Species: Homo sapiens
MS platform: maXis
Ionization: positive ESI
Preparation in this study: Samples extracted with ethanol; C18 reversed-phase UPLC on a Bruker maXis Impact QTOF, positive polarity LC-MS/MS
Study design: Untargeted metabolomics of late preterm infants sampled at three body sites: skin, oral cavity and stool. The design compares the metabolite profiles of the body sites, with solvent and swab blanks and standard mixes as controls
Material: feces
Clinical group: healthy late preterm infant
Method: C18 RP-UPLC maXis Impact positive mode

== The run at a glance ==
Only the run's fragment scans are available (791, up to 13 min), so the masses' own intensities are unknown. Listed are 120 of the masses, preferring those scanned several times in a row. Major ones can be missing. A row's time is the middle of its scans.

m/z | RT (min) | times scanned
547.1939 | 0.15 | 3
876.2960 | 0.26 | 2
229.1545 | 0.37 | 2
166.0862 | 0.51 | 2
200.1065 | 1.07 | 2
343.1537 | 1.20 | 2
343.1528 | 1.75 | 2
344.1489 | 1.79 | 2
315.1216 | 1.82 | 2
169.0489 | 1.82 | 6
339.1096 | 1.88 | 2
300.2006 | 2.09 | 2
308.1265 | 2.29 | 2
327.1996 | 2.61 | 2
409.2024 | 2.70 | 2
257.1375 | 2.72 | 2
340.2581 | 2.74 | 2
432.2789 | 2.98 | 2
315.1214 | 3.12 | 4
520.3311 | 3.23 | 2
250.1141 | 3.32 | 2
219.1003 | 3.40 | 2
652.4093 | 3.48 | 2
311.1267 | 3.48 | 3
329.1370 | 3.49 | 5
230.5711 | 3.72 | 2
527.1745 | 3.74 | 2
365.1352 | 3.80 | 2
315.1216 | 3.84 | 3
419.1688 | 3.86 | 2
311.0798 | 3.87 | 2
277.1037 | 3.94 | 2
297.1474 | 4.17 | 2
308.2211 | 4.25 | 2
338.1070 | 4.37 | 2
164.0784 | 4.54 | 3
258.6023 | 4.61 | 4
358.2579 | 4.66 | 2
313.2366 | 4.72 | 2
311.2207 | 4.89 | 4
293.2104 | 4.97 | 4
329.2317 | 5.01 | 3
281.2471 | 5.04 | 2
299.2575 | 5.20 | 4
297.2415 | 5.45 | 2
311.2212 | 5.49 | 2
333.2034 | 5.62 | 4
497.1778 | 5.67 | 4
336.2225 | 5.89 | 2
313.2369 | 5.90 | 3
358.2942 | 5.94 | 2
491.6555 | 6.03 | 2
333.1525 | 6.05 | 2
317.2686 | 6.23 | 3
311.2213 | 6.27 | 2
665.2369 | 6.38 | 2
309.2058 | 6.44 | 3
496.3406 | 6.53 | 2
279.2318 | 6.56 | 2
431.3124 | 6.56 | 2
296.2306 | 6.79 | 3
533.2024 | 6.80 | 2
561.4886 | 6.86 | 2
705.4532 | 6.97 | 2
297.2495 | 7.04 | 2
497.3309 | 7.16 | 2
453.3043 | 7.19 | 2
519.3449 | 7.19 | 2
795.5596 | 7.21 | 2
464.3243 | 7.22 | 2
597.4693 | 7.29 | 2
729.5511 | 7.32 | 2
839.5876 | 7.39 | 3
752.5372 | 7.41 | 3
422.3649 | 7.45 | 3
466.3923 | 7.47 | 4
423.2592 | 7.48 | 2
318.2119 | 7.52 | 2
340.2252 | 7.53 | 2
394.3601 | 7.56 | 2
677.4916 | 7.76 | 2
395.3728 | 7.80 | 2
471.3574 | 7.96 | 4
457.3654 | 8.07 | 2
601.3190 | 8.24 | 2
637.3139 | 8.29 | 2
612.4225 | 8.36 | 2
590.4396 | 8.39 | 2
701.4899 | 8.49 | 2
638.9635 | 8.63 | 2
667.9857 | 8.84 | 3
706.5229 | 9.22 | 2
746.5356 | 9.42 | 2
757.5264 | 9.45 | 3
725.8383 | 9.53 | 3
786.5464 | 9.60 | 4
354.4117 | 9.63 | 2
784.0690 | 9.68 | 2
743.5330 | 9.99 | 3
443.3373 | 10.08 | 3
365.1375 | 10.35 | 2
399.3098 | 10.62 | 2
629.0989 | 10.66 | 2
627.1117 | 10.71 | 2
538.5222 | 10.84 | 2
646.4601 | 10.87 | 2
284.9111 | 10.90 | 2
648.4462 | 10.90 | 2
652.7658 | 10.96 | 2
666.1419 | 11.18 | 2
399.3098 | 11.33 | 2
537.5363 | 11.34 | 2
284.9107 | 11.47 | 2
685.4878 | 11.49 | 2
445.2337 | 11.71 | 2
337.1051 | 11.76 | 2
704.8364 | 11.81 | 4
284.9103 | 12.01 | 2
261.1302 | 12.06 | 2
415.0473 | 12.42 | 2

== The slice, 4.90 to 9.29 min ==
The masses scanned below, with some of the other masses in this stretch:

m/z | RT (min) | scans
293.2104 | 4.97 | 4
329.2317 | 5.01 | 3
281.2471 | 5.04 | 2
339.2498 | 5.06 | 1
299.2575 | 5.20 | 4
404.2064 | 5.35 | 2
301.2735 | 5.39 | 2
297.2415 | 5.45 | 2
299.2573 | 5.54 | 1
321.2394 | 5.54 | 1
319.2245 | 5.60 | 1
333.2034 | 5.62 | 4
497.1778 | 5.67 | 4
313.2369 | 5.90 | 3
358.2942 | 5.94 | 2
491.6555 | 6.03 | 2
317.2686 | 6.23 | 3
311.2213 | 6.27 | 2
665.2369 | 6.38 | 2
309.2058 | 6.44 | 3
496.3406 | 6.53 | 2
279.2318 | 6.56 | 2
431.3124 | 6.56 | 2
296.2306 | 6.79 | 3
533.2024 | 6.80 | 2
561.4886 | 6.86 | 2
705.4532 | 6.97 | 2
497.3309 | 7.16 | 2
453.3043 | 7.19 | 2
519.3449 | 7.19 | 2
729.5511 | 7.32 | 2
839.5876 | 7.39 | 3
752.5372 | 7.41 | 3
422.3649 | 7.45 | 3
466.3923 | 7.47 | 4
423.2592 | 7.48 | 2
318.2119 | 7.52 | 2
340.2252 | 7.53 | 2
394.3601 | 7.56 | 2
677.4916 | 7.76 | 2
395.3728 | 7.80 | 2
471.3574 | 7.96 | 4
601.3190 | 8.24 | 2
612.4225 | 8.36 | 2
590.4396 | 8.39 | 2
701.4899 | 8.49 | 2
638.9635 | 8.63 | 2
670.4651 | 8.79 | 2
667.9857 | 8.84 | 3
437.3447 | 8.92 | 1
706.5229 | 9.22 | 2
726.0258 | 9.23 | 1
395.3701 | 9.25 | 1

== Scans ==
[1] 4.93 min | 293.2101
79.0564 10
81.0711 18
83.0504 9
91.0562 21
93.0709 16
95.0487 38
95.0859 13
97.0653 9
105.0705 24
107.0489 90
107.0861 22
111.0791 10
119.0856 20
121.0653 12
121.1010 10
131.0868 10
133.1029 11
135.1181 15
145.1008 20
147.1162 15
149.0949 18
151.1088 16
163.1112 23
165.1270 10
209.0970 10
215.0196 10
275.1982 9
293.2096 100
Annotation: The ion is C18H29O3+.
Peak assignments:
  81.0711 C6H9+
  83.0504 C5H7O+
  93.0709 C7H9+
  95.0487 C6H7O+ (loss of C12H22O2)
  95.0859 C7H11+ (loss of C11H18O3)
  97.0653 C6H9O+ (loss of C12H20O2)
  105.0705 C8H9+ (loss of C10H20O3)
  107.0489 C7H7O+ (loss of C11H22O2)
  107.0861 C8H11+ (loss of C10H18O3)
  119.0856 C9H11+ (loss of C9H18O3)
  121.0653 C8H9O+ (loss of C10H20O2)
  121.1010 C9H13+ (loss of C9H16O3)
  131.0868 C10H11+ (loss of C8H18O3)
  135.1181 C10H15+ (loss of C8H14O3)
  145.1008 C11H13+ (loss of C7H16O3)
  147.1162 C11H15+ (loss of C7H14O3)
  163.1112 C11H15O+ (loss of C7H14O2)
  165.1270 C11H17O+ (loss of C7H12O2)
  293.2096 C18H29O3+ (precursor)

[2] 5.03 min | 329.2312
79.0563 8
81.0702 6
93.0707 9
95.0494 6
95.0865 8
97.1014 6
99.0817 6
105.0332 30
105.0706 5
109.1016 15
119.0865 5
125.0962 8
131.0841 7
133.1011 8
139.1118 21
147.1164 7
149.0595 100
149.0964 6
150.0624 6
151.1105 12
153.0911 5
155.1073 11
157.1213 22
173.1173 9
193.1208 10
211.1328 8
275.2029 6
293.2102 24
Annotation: Tentatively the lipid FA 18:2;O3 (C18H32O5, [M+H]+).
Peak assignments:
  81.0702 C6H9+
  93.0707 C7H9+
  95.0494 C6H7O+
  95.0865 C7H11+
  97.1014 C7H13+
  99.0817 C6H11O+
  105.0332 C7H5O+
  105.0706 C8H9+
  109.1016 C8H13+
  119.0865 C9H11+
  125.0962 C8H13O+
  133.1011 C10H13+
  139.1118 C9H15O+ (loss of C9H18O4)
  147.1164 C11H15+
  149.0595 C9H9O2+
  149.0964 C10H13O+
  153.0911 C9H13O2+ (loss of C9H20O3)
  155.1073 C9H15O2+ (loss of C9H18O3)
  157.1213 C9H17O2+ (loss of C9H16O3)
  173.1173 C9H17O3+ (loss of C9H16O2)
  211.1328 C12H19O3+ (loss of C6H14O2)
  275.2029 C18H27O2+ (loss of 3 H2O)
  293.2102 C18H29O3+ (loss of 2 H2O)

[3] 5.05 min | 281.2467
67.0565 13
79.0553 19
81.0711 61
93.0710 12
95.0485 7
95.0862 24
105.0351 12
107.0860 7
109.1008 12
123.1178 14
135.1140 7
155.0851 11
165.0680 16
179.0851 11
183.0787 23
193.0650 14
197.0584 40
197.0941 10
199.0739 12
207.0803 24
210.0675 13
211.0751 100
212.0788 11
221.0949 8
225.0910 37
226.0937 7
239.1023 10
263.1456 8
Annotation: The ion is C18H33O2+. Another ion of the same compound would help confirm this. Much of the strong signal is not assigned to this ion.

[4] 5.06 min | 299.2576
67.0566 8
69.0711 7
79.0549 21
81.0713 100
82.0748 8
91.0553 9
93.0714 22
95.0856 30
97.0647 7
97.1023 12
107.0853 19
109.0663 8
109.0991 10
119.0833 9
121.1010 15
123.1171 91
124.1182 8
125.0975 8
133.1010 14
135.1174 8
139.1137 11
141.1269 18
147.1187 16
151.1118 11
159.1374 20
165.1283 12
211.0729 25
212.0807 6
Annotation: The ion is C18H35O3+.
Ranked candidates for C18H34O3 [M+H]+:
  9-(9-hydroxynon-1-enoxy)non-8-en-1-ol, OCCCCCCCC=COC=CCCCCCCCO, p=0.07
  7-methyloctanoyl 7-methyloctanoate, CC(C)CCCCCC(=O)OC(=O)CCCCCC(C)C, p=0.05
  none of these, p=0.88
Peak assignments:
  69.0711 C5H9+
  79.0549 C6H7+
  81.0713 C6H9+
  91.0553 C7H7+
  93.0714 C7H9+
  95.0856 C7H11+
  97.0647 C6H9O+
  97.1023 C7H13+
  107.0853 C8H11+
  121.1010 C9H13+
  123.1171 C9H15+ (loss of C9H20O3)
  125.0975 C8H13O+ (loss of C10H22O2)
  133.1010 C10H13+
  135.1174 C10H15+
  141.1269 C9H17O+ (loss of C9H18O2)
  151.1118 C10H15O+
  159.1374 C9H19O2+ (loss of C9H16O)

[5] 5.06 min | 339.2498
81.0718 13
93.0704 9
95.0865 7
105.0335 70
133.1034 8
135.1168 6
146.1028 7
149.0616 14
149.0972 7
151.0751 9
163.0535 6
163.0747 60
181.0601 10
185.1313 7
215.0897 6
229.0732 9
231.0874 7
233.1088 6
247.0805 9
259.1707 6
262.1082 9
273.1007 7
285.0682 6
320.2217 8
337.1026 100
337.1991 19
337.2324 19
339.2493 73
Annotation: Tentative composition C18H36NaO4+.

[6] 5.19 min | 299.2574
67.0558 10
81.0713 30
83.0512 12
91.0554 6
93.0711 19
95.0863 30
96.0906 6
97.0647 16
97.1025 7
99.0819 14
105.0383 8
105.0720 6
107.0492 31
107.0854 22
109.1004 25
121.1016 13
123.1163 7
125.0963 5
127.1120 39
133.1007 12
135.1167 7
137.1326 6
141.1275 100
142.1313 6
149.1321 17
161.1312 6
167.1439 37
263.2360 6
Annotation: The ion is C18H35O3+.
Peak assignments:
  81.0713 C6H9+
  91.0554 C7H7+
  93.0711 C7H9+
  95.0863 C7H11+
  97.0647 C6H9O+
  97.1025 C7H13+
  99.0819 C6H11O+
  107.0492 C7H7O+
  107.0854 C8H11+
  109.1004 C8H13+ (loss of C10H22O3)
  121.1016 C9H13+
  123.1163 C9H15+ (loss of C9H20O3)
  125.0963 C8H13O+ (loss of C10H22O2)
  127.1120 C8H15O+ (loss of C10H20O2)
  133.1007 C10H13+
  135.1167 C10H15+
  137.1326 C10H17+ (loss of C8H18O3)
  141.1275 C9H17O+ (loss of C9H18O2)
  149.1321 C11H17+
  167.1439 C11H19O+ (loss of C7H16O2)
  263.2360 C18H31O+ (loss of 2 H2O)

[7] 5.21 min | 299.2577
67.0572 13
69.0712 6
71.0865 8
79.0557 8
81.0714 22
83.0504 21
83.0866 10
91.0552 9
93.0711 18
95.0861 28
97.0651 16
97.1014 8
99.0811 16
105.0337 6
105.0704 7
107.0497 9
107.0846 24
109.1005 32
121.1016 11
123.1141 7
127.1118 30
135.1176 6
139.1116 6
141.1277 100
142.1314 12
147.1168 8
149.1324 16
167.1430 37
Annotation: The ion is C18H35O3+.
Peak assignments:
  69.0712 C5H9+
  71.0865 C5H11+
  79.0557 C6H7+
  83.0504 C5H7O+
  83.0866 C6H11+
  91.0552 C7H7+
  93.0711 C7H9+
  95.0861 C7H11+
  97.0651 C6H9O+
  97.1014 C7H13+
  99.0811 C6H11O+
  105.0704 C8H9+
  107.0497 C7H7O+
  107.0846 C8H11+
  109.1005 C8H13+ (loss of C10H22O3)
  121.1016 C9H13+
  127.1118 C8H15O+ (loss of C10H20O2)
  135.1176 C10H15+
  139.1116 C9H15O+ (loss of C9H20O2)
  141.1277 C9H17O+ (loss of C9H18O2)
  147.1168 C11H15+
  149.1324 C11H17+
  167.1430 C11H19O+ (loss of C7H16O2)

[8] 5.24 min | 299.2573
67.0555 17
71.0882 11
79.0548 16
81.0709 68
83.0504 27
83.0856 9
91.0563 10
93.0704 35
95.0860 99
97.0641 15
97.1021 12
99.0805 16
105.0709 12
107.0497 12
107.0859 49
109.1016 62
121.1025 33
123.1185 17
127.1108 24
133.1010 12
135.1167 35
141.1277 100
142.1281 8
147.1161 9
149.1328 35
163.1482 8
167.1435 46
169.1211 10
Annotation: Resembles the [M+H]+ spectrum of FA 18:3;O (m/z 295.2268); the precursor differs by +H4. That gives C18H34O3 ([M+H]+). The link is tentative.
Peak assignments:
  67.0555 C5H7+
  79.0548 C6H7+
  81.0709 C6H9+
  83.0504 C5H7O+
  83.0856 C6H11+
  93.0704 C7H9+
  95.0860 C7H11+
  97.0641 C6H9O+
  97.1021 C7H13+
  99.0805 C6H11O+
  105.0709 C8H9+
  107.0497 C7H7O+
  107.0859 C8H11+
  109.1016 C8H13+ (loss of C10H22O3)
  121.1025 C9H13+
  127.1108 C8H15O+ (loss of C10H20O2)
  133.1010 C10H13+
  135.1167 C10H15+
  141.1277 C9H17O+ (loss of C9H18O2)
  147.1161 C11H15+
  149.1328 C11H17+
  163.1482 C12H19+
  167.1435 C11H19O+ (loss of C7H16O2)

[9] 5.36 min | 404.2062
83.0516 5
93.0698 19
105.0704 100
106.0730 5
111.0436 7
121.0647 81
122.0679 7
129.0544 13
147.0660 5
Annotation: The ion is C22H30NO6+.
Peak assignments:
  93.0698 C7H9+
  105.0704 C8H9+
  111.0436 C6H7O2+
  121.0647 C8H9O+
  129.0544 C6H9O3+
  147.0660 C6H11O4+

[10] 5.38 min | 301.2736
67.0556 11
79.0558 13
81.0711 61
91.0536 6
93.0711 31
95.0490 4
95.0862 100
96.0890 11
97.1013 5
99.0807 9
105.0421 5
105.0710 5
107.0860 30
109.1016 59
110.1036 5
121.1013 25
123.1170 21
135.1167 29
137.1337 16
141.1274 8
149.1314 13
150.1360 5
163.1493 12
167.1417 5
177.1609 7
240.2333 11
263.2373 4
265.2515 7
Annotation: Likely formula C18H36O3 ([M+H]+, ion C18H37O3+).
Peak assignments:
  67.0556 C5H7+
  81.0711 C6H9+
  91.0536 C7H7+
  93.0711 C7H9+
  95.0490 C6H7O+
  95.0862 C7H11+
  97.1013 C7H13+
  99.0807 C6H11O+
  105.0710 C8H9+
  107.0860 C8H11+
  109.1016 C8H13+
  121.1013 C9H13+
  123.1170 C9H15+
  135.1167 C10H15+
  137.1337 C10H17+
  141.1274 C9H17O+ (loss of C9H20O2)
  163.1493 C12H19+
  265.2515 C18H33O+ (loss of 2 H2O)

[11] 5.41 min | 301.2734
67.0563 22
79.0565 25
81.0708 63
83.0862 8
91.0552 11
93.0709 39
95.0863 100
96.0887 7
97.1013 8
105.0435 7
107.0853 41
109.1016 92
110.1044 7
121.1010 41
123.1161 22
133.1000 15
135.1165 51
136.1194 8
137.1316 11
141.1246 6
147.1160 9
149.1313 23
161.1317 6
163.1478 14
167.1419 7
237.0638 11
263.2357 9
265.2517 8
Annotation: Likely formula C18H36O3 ([M+H]+, ion C18H37O3+).
Peak assignments:
  81.0708 C6H9+
  83.0862 C6H11+
  91.0552 C7H7+
  93.0709 C7H9+
  95.0863 C7H11+
  97.1013 C7H13+
  107.0853 C8H11+
  109.1016 C8H13+
  121.1010 C9H13+
  123.1161 C9H15+
  135.1165 C10H15+
  137.1316 C10H17+
  147.1160 C11H15+
  161.1317 C12H17+
  163.1478 C12H19+
  265.2517 C18H33O+ (loss of 2 H2O)

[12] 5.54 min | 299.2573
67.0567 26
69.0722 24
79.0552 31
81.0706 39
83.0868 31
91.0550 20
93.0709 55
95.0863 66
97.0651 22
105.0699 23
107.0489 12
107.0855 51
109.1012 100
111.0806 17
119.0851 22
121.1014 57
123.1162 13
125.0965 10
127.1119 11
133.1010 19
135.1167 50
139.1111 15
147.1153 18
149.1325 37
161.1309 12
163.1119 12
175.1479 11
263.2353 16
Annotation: Tentatively the lipid FA 18:1;O (C18H34O3, [M+H]+).
Peak assignments:
  79.0552 C6H7+
  81.0706 C6H9+
  83.0868 C6H11+
  91.0550 C7H7+
  93.0709 C7H9+
  95.0863 C7H11+
  97.0651 C6H9O+
  105.0699 C8H9+
  107.0489 C7H7O+
  107.0855 C8H11+
  109.1012 C8H13+ (loss of C10H22O3)
  111.0806 C7H11O+ (loss of C11H24O2)
  119.0851 C9H11+
  121.1014 C9H13+
  123.1162 C9H15+ (loss of C9H20O3)
  125.0965 C8H13O+ (loss of C10H22O2)
  127.1119 C8H15O+ (loss of C10H20O2)
  133.1010 C10H13+
  135.1167 C10H15+
  139.1111 C9H15O+ (loss of C9H20O2)
  149.1325 C11H17+
  163.1119 C11H15O+
  263.2353 C18H31O+ (loss of 2 H2O)

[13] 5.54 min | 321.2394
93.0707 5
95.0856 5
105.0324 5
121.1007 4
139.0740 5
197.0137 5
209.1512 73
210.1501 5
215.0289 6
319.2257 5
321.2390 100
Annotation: Elutes with scan 12, and together they fit one molecule, C18H34O3, as [M+H]+ there and [M+Na]+ here. That would make the ion C18H34NaO3+.
Ranked candidates for C18H34O3 [M+Na]+:
  FA 18:1+1O, CCCCCCCCC1OC1CCCCCCCC(=O)O, p=0.15
  none of these, p=0.85
Peak assignments:
  93.0707 C7H9+
  95.0856 C7H11+
  121.1007 C9H13+
  139.0740 C6H12NaO2+ (loss of C12H22O)
  209.1512 C11H22NaO2+ (loss of C7H12O)
  321.2390 C18H34NaO3+ (precursor)

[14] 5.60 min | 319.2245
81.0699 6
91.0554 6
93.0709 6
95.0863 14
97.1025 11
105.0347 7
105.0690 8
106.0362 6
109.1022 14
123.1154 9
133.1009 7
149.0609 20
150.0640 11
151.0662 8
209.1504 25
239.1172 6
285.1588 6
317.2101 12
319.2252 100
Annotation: The ion is C18H32NaO3+. Another ion of the same compound would help confirm this.
Peak assignments:
  81.0699 C6H9+
  91.0554 C7H7+
  93.0709 C7H9+
  95.0863 C7H11+
  97.1025 C7H13+
  105.0347 C7H5O+
  105.0690 C8H9+
  109.1022 C8H13+
  133.1009 C10H13+
  209.1504 C11H22NaO2+ (loss of C7H10O)
  319.2252 C18H32NaO3+ (precursor)

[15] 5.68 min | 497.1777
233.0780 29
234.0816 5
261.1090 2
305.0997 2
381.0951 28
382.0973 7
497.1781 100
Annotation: Likely formula C25H30O9 ([M+Na]+, ion C25H30NaO9+).
Peak assignments:
  233.0780 C11H14NaO4+
  261.1090 C13H18NaO4+
  305.0997 C14H18NaO6+ (loss of C11H12O3)
  381.0951 C19H18NaO7+ (loss of C6H12O2)
  497.1781 C25H30NaO9+ (precursor)

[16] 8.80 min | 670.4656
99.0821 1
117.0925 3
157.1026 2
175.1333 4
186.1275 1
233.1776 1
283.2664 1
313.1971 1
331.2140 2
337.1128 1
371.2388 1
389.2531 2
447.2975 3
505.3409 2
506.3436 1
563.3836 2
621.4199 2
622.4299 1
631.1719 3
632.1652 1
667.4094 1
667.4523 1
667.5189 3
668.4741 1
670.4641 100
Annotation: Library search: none. Formula: undetermined. By mass alone: 157.1026 C12H13+, 117.0925 C6H13O2+.

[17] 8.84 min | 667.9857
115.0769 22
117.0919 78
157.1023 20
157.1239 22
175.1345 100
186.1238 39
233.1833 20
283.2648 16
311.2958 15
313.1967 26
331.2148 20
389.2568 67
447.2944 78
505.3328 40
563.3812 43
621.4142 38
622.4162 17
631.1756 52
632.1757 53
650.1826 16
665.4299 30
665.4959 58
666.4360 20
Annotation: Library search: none. Formula: undetermined. By mass alone: 157.1239 C9H17O2+, 157.1023 C12H13+, 117.0919 C6H13O2+, 115.0769 C6H11O2+.

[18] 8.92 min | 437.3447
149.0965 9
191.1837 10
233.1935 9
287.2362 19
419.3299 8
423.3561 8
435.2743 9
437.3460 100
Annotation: The ion is C30H45O2+. This scan alone may not settle the call.

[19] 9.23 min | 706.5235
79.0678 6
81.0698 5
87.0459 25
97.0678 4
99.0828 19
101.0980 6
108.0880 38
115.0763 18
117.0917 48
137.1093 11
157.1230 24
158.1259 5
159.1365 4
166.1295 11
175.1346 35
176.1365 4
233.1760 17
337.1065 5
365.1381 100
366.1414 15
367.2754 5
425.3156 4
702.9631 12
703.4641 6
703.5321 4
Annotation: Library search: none. Formula: undetermined. By mass alone: 115.0763 C6H11O2+, 81.0698 C6H9+.

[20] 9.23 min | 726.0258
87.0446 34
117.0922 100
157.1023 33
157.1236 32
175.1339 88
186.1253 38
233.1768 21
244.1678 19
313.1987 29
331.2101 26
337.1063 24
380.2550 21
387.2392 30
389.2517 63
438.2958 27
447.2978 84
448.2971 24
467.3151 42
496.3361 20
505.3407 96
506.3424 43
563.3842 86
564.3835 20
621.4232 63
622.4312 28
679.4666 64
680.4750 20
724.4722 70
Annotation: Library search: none. Formula: undetermined. By mass alone: 157.1236 C9H17O2+, 157.1023 C12H13+, 117.0922 C6H13O2+, 87.0446 C4H7O2+.

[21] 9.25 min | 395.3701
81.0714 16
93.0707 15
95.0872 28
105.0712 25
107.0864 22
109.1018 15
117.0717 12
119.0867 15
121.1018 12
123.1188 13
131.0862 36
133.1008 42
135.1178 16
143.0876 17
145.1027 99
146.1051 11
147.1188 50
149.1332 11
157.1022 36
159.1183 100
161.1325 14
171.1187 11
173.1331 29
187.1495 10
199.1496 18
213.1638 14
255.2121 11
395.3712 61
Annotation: Likely formula C29H50O2 ([M+H-2H2O]+, ion C29H47+).
Peak assignments:
  93.0707 C7H9+
  105.0712 C8H9+
  107.0864 C8H11+
  109.1018 C8H13+
  119.0867 C9H11+
  121.1018 C9H13+
  131.0862 C10H11+
  133.1008 C10H13+
  135.1178 C10H15+
  145.1027 C11H13+
  149.1332 C11H17+
  157.1022 C12H13+
  159.1183 C12H15+
  161.1325 C12H17+
  173.1331 C13H17+
  187.1495 C14H19+
  199.1496 C15H19+ (loss of C14H28)
  213.1638 C16H21+ (loss of C13H26)
  255.2121 C19H27+ (loss of C10H20)
  395.3712 C29H47+ (precursor)

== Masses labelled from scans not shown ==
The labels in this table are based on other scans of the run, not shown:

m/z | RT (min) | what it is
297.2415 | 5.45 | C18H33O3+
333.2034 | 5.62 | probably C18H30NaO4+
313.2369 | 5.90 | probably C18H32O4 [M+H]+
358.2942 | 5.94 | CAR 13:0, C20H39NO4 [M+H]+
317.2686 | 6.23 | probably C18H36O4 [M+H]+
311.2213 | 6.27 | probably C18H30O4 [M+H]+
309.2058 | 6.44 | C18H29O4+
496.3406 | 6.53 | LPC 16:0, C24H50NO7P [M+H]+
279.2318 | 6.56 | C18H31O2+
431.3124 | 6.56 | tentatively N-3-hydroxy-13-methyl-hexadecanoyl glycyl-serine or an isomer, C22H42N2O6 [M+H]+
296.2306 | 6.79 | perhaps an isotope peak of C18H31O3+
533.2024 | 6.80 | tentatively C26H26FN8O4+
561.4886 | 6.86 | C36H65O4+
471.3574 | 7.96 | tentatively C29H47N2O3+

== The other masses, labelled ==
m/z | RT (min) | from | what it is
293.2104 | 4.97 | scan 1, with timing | probably [M+H-2H2O]+ of the molecule that gives 329.2317 (tentatively FA 18:2;O3)
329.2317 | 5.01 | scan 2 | tentatively FA 18:2;O3, C18H32O5 [M+H]+
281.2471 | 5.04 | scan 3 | probably C18H33O2+ (the spectrum may be mixed)
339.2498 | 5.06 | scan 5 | tentatively C18H36NaO4+
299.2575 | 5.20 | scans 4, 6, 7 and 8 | probably C18H34O3 [M+H]+
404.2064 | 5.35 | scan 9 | C22H30NO6+
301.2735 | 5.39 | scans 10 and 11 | probably C18H36O3 [M+H]+
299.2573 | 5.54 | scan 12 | tentatively FA 18:1;O, C18H34O3 [M+H]+
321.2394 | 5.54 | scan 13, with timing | probably [M+Na]+ of the molecule that gives 299.2573 (tentatively FA 18:1;O)
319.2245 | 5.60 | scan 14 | probably C18H32NaO3+
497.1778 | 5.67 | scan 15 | probably C25H30O9 [M+Na]+
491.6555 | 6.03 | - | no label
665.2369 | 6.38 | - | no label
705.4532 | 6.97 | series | probably a PEG-type polymer or detergent, one of a series with steps of C2H4O
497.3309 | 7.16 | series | probably a PEG-type polymer or detergent, one of a series with steps of C2H4O
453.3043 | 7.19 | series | probably a PEG-type polymer or detergent, one of a series with steps of C2H4O
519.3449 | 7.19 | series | probably a PEG-type polymer or detergent, one of a series with steps of C2H4O
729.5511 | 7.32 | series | probably a PEG-type polymer or detergent, one of a series with steps of C2H4O
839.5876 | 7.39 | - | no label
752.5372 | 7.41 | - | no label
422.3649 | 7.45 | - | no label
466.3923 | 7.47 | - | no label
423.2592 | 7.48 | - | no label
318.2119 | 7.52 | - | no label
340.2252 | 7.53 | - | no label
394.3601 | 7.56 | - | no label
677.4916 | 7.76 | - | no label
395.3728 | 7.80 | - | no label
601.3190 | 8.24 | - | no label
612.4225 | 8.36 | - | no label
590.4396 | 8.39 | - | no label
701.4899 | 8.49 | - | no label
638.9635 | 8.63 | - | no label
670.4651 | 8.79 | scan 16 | no label
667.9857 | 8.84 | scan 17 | no label
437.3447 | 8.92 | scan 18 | probably C30H45O2+
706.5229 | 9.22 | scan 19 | no label
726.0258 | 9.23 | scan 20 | no label
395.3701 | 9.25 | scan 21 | probably C29H50O2 [M+H-2H2O]+

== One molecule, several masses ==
- At 5.01 min, 2 masses probably come from one molecule, tentatively FA 18:2;O3 (C18H32O5): 329.2317 [M+H]+ and 293.2104 [M+H-2H2O]+.
- At 5.54 min, 2 masses probably come from one molecule, tentatively FA 18:1;O (C18H34O3): 299.2573 [M+H]+ and 321.2394 [M+Na]+.